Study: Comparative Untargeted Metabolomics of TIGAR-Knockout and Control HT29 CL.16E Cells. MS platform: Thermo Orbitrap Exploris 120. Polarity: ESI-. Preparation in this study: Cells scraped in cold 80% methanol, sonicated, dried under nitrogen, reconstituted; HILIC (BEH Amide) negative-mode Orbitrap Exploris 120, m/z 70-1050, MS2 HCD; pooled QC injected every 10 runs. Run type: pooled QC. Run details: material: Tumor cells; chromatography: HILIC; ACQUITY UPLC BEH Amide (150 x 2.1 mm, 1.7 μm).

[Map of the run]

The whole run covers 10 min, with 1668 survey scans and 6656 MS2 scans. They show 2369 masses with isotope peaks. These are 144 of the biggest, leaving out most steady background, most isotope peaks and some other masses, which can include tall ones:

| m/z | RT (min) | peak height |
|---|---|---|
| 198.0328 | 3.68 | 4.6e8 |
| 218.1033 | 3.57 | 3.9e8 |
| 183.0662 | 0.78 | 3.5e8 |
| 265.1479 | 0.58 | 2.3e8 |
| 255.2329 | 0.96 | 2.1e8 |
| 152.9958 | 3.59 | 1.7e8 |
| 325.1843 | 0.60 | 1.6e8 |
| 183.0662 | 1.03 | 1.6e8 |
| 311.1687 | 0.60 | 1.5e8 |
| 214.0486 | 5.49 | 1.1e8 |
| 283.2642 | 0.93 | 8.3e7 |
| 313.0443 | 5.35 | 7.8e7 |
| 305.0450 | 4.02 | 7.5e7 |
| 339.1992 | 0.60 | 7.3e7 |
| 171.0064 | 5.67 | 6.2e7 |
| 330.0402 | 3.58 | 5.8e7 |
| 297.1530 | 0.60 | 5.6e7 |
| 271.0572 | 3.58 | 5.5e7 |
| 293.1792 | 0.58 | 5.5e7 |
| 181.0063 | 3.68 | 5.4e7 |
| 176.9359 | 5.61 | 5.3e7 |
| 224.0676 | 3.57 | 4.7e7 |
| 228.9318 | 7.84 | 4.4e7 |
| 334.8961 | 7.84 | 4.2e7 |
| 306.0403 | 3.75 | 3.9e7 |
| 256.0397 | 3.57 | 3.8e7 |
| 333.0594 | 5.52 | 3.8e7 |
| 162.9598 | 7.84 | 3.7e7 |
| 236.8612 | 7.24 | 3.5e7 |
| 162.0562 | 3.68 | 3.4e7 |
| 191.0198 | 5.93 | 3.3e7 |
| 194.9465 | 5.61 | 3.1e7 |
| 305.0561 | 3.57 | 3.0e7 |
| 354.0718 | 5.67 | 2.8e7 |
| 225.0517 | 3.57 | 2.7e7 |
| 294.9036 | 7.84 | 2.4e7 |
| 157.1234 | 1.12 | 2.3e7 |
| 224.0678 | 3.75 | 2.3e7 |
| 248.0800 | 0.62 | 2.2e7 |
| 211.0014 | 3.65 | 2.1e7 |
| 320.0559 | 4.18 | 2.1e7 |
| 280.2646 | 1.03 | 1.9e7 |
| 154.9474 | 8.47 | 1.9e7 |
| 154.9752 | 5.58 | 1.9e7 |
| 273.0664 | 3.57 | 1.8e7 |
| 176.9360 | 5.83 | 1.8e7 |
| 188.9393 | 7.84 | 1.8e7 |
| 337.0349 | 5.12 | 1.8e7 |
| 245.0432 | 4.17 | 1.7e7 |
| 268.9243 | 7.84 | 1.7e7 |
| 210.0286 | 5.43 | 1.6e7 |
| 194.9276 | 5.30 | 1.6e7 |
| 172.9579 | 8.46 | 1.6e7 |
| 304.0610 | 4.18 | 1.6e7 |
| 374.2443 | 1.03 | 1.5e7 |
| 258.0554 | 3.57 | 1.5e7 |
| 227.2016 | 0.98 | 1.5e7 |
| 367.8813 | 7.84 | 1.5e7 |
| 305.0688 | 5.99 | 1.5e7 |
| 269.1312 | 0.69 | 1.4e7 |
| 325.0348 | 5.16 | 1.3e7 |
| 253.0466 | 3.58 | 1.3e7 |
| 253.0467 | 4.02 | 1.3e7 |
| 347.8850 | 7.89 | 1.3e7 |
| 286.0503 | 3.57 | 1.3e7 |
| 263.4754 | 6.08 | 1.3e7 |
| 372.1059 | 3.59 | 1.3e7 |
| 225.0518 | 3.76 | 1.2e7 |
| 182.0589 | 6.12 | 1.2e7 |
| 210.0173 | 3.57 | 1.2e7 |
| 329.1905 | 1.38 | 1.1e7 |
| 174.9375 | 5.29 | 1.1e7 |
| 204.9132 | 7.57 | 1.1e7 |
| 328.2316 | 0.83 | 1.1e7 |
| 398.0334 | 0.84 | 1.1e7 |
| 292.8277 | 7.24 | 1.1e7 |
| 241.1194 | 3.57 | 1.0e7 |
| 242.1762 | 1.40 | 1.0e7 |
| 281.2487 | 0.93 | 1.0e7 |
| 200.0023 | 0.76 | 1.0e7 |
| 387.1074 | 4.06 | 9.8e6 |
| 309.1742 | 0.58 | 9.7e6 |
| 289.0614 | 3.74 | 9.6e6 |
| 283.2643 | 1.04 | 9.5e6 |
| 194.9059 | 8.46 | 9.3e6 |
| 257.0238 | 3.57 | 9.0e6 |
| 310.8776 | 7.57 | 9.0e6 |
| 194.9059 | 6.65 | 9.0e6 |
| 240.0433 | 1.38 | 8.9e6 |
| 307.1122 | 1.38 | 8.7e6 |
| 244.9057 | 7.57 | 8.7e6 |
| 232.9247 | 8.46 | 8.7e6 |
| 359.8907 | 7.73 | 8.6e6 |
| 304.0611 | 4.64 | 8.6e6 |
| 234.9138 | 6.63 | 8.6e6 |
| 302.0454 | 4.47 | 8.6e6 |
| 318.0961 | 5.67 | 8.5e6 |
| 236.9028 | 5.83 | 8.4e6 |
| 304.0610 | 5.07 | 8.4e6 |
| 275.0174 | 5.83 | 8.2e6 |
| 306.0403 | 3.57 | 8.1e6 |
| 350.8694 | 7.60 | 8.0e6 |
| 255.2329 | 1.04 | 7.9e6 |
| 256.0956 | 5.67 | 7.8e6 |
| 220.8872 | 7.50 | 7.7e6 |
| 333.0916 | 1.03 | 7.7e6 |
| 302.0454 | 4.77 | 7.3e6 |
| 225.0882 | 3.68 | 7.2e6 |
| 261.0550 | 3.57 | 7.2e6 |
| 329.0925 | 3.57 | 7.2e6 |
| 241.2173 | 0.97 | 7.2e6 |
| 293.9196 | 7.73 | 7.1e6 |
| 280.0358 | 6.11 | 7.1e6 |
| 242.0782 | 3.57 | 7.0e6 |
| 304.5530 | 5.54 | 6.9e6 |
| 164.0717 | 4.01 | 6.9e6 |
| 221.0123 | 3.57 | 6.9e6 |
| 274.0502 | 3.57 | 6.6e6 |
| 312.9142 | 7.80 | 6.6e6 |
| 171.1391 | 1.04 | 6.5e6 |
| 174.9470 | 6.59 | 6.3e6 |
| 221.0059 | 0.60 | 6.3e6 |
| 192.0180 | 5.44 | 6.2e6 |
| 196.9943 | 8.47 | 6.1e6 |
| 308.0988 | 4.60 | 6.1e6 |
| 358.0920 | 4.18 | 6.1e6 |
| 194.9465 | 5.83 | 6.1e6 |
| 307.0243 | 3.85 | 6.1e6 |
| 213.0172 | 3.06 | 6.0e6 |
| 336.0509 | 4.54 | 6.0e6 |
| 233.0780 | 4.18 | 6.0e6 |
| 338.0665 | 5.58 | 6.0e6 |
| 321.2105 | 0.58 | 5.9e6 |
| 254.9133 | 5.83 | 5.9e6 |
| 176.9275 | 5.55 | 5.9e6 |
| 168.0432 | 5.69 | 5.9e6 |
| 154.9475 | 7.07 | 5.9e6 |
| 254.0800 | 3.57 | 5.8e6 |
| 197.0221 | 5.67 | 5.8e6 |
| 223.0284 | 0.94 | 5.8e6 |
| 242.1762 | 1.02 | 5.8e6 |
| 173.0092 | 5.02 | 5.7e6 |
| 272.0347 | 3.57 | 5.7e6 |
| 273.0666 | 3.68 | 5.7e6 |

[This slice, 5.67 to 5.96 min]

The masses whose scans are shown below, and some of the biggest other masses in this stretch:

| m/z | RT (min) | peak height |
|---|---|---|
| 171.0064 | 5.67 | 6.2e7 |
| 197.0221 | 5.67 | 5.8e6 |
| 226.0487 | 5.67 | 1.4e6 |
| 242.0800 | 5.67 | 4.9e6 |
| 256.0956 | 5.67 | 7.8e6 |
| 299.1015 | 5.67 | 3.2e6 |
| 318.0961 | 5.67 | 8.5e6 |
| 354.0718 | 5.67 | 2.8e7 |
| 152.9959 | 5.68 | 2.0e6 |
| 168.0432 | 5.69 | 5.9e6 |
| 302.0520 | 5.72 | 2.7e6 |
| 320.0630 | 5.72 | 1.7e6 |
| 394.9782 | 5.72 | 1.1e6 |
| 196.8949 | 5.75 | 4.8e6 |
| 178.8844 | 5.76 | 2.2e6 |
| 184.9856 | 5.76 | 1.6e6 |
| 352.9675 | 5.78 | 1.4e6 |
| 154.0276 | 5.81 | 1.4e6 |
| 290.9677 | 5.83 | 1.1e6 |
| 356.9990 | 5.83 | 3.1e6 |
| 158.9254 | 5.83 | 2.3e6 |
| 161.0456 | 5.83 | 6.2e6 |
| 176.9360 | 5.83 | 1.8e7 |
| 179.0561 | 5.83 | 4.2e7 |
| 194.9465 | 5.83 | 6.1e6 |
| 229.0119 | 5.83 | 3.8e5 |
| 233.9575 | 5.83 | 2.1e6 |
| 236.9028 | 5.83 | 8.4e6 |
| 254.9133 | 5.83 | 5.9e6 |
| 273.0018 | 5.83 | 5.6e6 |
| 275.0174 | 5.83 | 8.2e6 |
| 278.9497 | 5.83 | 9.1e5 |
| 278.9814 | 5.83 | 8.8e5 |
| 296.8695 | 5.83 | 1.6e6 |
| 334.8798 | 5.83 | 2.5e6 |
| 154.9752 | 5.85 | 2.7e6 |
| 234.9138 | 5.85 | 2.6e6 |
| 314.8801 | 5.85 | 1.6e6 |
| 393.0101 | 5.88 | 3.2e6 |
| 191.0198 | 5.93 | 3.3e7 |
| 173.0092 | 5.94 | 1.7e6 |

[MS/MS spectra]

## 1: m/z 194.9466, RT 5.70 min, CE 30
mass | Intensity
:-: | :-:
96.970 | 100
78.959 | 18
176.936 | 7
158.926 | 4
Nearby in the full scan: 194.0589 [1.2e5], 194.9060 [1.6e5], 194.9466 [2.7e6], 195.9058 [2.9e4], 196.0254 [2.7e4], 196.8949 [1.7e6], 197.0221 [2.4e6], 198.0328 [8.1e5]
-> Reads as inorganic or metal-containing ion.

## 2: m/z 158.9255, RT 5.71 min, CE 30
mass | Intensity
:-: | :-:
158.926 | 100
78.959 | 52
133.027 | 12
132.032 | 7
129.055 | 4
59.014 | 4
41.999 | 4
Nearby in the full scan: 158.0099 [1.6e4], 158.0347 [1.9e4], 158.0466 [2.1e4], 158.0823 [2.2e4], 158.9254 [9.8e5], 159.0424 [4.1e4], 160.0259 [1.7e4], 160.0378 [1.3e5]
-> The ion at 78.959 would be the monomer if this is a proton-bound dimer. Losses from the precursor: HPO3 to 78.959.

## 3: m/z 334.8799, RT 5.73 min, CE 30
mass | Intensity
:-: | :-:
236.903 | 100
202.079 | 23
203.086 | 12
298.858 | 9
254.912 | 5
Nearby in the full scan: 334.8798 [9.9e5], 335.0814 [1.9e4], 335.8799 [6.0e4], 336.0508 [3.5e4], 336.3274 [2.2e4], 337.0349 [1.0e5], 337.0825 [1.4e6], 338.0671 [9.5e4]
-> Reads as inorganic or metal-containing ion.

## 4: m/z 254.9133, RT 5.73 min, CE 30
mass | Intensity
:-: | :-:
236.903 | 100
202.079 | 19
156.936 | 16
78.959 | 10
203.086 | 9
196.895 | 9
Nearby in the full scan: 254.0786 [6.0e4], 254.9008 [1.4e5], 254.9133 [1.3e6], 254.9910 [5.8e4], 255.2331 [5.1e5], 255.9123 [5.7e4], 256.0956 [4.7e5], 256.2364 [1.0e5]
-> Reads as inorganic or metal-containing ion.

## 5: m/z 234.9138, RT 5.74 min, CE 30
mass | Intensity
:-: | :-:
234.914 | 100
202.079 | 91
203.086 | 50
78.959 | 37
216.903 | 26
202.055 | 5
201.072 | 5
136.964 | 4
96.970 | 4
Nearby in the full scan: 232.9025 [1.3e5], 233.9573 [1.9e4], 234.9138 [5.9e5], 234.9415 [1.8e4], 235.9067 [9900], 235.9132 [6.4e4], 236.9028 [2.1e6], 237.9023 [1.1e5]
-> Reads as inorganic or metal-containing ion.

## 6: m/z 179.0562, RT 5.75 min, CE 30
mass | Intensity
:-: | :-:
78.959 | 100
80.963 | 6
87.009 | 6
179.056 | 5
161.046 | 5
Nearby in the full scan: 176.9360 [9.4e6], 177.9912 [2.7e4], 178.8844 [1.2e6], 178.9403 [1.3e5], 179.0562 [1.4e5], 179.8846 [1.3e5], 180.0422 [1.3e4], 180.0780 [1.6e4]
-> Best ion formula, uncertain: C6H11O6-. Some main peaks are unassigned, so the spectrum may be mixed. The spectrum may be mixed.

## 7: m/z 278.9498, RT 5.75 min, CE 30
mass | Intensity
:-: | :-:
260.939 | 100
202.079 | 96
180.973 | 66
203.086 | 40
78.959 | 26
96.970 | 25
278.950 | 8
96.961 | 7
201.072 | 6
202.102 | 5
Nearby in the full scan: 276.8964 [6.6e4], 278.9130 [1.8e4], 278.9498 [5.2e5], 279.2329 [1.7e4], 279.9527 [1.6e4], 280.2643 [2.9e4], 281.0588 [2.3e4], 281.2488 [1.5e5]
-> Losses from the precursor: H2O to 260.939, H3PO4 to 180.973.

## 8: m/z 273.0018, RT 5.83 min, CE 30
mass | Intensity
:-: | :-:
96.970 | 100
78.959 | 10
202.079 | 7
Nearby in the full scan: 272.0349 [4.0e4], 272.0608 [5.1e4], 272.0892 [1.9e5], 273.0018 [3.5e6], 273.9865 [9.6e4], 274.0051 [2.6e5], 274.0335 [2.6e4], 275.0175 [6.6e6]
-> Composition C6H10O10P-; not identified further.
Peak assignments:
  78.959 O3P-
  96.970 H2O4P-

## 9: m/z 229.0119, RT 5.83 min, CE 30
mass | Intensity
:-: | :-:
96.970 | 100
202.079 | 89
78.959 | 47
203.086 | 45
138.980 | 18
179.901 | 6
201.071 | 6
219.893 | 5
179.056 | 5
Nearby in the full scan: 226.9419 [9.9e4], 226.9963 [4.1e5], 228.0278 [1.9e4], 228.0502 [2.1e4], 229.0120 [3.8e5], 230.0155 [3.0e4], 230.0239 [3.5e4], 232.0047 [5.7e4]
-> Composition C5H10O8P-; not identified further.
Peak assignments:
  78.959 O3P-
  96.970 H2O4P-
  138.980 C2H4O5P- loss of C3H6O3

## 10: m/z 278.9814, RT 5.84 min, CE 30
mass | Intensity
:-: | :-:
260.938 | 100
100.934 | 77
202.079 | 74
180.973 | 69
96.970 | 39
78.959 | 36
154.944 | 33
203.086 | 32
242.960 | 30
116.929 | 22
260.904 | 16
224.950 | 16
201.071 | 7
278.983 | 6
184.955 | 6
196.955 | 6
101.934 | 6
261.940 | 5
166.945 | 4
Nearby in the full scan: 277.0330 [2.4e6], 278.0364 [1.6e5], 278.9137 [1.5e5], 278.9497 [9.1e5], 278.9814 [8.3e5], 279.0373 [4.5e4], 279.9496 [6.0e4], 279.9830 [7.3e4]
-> Reads as inorganic or metal-containing ion. The spectrum may be mixed.

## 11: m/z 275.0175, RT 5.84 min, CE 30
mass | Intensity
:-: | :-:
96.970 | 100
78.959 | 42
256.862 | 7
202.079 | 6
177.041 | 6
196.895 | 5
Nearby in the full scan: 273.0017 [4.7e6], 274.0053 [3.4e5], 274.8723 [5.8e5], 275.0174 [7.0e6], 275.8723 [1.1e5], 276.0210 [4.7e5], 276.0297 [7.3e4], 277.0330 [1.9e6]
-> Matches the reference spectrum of 6-phosphogluconic acid. Formula C6H13O10P, ion [M-H]-, structure O=P(O)(O)OCC(O)C(O)C(O)C(O)C(=O)O.
Peak assignments:
  78.959 O3P- metaphosphate
  96.970 H2O4P- dihydrogen phosphate
  177.041 C6H9O6- loss of H3PO4

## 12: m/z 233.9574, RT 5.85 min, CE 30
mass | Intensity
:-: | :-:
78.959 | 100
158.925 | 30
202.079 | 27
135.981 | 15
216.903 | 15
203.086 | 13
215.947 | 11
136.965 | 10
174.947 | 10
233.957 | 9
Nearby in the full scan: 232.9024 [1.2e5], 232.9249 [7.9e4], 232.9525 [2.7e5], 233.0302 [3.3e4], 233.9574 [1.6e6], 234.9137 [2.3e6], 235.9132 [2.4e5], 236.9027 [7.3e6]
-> Best ion formula, uncertain: C2H6NO8P2-.
Peak assignments:
  78.959 O3P-
  135.981 C2H3NO4P- loss of H3PO4
  136.965 C2H2O5P- loss of H4NO3P
  158.925 HO6P2- loss of C2H5NO2
  215.947 C2H4NO7P2- loss of H2O
  233.957 C2H6NO8P2- (precursor)
Candidates for C2H7NO8P2 [M-H]-, with the chance of each:
  [hydroxy(phosphonooxy)phosphoryl] 2-aminoacetate, NCC(=O)OP(=O)(O)OP(=O)(O)O, p=0.14
  acetamido phosphono hydrogen phosphate, CC(=O)NOP(=O)(O)OP(=O)(O)O, p=0.07
  not listed, p=0.79

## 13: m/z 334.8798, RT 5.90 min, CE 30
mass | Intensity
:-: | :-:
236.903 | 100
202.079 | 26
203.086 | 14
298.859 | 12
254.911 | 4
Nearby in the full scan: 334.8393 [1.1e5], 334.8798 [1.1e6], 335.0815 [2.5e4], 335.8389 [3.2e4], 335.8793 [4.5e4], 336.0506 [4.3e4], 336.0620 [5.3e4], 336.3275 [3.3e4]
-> Reads as inorganic or metal-containing ion.

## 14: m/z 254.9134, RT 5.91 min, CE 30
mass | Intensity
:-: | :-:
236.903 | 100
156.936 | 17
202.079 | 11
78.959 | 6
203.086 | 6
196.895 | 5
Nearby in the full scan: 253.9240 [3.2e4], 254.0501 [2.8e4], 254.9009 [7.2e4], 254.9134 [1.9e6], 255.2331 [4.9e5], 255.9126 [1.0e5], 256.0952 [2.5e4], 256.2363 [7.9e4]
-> Reads as inorganic or metal-containing ion.

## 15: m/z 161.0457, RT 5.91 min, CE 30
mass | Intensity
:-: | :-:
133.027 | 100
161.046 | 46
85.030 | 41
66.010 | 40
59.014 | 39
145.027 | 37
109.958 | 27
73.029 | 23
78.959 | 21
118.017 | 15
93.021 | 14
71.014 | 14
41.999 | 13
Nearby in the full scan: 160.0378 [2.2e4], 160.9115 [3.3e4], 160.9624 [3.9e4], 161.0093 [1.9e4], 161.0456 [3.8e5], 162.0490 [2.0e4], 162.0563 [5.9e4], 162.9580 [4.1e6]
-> Best ion formula, uncertain: C6H9O5-.

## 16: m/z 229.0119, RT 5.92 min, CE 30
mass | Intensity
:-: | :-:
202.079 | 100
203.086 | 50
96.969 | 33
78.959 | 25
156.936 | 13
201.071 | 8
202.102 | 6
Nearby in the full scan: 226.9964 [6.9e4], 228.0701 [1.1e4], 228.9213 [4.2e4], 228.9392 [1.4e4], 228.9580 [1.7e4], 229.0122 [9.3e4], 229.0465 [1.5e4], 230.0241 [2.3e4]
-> Composition C5H10O8P-; not identified further. Some main peaks are unassigned, so the spectrum may be mixed.

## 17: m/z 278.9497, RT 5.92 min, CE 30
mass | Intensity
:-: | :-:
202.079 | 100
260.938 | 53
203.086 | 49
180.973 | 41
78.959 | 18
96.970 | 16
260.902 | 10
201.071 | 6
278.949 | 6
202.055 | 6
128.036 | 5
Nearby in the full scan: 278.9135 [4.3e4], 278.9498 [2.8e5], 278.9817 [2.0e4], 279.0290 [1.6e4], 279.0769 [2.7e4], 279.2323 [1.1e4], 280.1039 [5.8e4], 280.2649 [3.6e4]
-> Losses from the precursor: H2O to 260.938, H3PO4 to 180.973.

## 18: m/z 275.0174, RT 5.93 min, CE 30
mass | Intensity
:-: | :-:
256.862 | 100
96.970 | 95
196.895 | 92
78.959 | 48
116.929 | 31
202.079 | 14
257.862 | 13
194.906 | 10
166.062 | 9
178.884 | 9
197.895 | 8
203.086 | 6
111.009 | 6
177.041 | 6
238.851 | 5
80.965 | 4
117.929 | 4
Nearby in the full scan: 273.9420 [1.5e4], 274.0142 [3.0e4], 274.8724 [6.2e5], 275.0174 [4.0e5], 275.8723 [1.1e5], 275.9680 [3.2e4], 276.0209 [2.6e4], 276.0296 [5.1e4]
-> Composition C6H12O10P-; not identified further. Some main peaks are unassigned, so the spectrum may be mixed. The spectrum may be mixed.

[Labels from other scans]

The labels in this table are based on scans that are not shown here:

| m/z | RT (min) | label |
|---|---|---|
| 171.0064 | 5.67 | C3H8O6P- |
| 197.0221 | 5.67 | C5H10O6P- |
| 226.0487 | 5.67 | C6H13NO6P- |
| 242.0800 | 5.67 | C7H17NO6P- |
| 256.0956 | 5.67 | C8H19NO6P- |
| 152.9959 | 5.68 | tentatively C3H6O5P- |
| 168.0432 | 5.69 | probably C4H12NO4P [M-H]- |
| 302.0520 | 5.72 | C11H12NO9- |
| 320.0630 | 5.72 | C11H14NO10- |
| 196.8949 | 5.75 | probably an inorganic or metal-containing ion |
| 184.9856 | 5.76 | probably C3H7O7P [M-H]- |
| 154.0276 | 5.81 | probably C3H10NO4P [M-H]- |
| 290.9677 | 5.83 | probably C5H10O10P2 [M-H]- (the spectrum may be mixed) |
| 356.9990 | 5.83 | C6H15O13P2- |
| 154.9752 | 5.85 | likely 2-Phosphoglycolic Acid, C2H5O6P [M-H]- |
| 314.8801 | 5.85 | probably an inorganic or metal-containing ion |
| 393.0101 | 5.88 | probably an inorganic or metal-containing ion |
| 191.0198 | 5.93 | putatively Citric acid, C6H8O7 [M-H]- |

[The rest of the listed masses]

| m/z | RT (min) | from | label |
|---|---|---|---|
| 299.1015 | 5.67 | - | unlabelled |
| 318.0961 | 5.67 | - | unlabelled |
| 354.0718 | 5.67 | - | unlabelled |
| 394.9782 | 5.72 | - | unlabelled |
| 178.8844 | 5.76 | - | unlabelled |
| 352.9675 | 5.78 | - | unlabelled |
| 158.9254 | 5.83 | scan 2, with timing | probably an in-source fragment of the molecule that gives 233.9575 (tentatively C2H6NO8P2-) |
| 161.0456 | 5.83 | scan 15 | tentatively C6H9O5- |
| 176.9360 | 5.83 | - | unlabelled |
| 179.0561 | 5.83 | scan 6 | tentatively C6H11O6- (the spectrum may be mixed) |
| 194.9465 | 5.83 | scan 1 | probably an inorganic or metal-containing ion |
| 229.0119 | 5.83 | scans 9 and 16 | C5H10O8P- |
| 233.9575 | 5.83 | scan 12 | tentatively C2H6NO8P2- |
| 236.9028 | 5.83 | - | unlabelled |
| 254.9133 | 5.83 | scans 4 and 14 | probably an inorganic or metal-containing ion |
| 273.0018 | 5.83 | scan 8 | C6H10O10P- |
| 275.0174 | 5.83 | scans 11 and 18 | putatively 6-phosphogluconic acid, C6H13O10P [M-H]- |
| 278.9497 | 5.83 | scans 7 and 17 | unlabelled |
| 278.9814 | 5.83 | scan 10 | probably an inorganic or metal-containing ion |
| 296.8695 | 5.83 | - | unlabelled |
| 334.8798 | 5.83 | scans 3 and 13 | probably an inorganic or metal-containing ion |
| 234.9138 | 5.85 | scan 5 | probably an inorganic or metal-containing ion |
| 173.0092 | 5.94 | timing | probably [M-H-H2O]- of the molecule that gives 191.0198 (putatively Citric acid) |

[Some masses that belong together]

- At 5.93 min, 2 masses probably come from one molecule, putatively Citric acid (C6H8O7): 191.0198 [M-H]- and 173.0092 [M-H-H2O]-.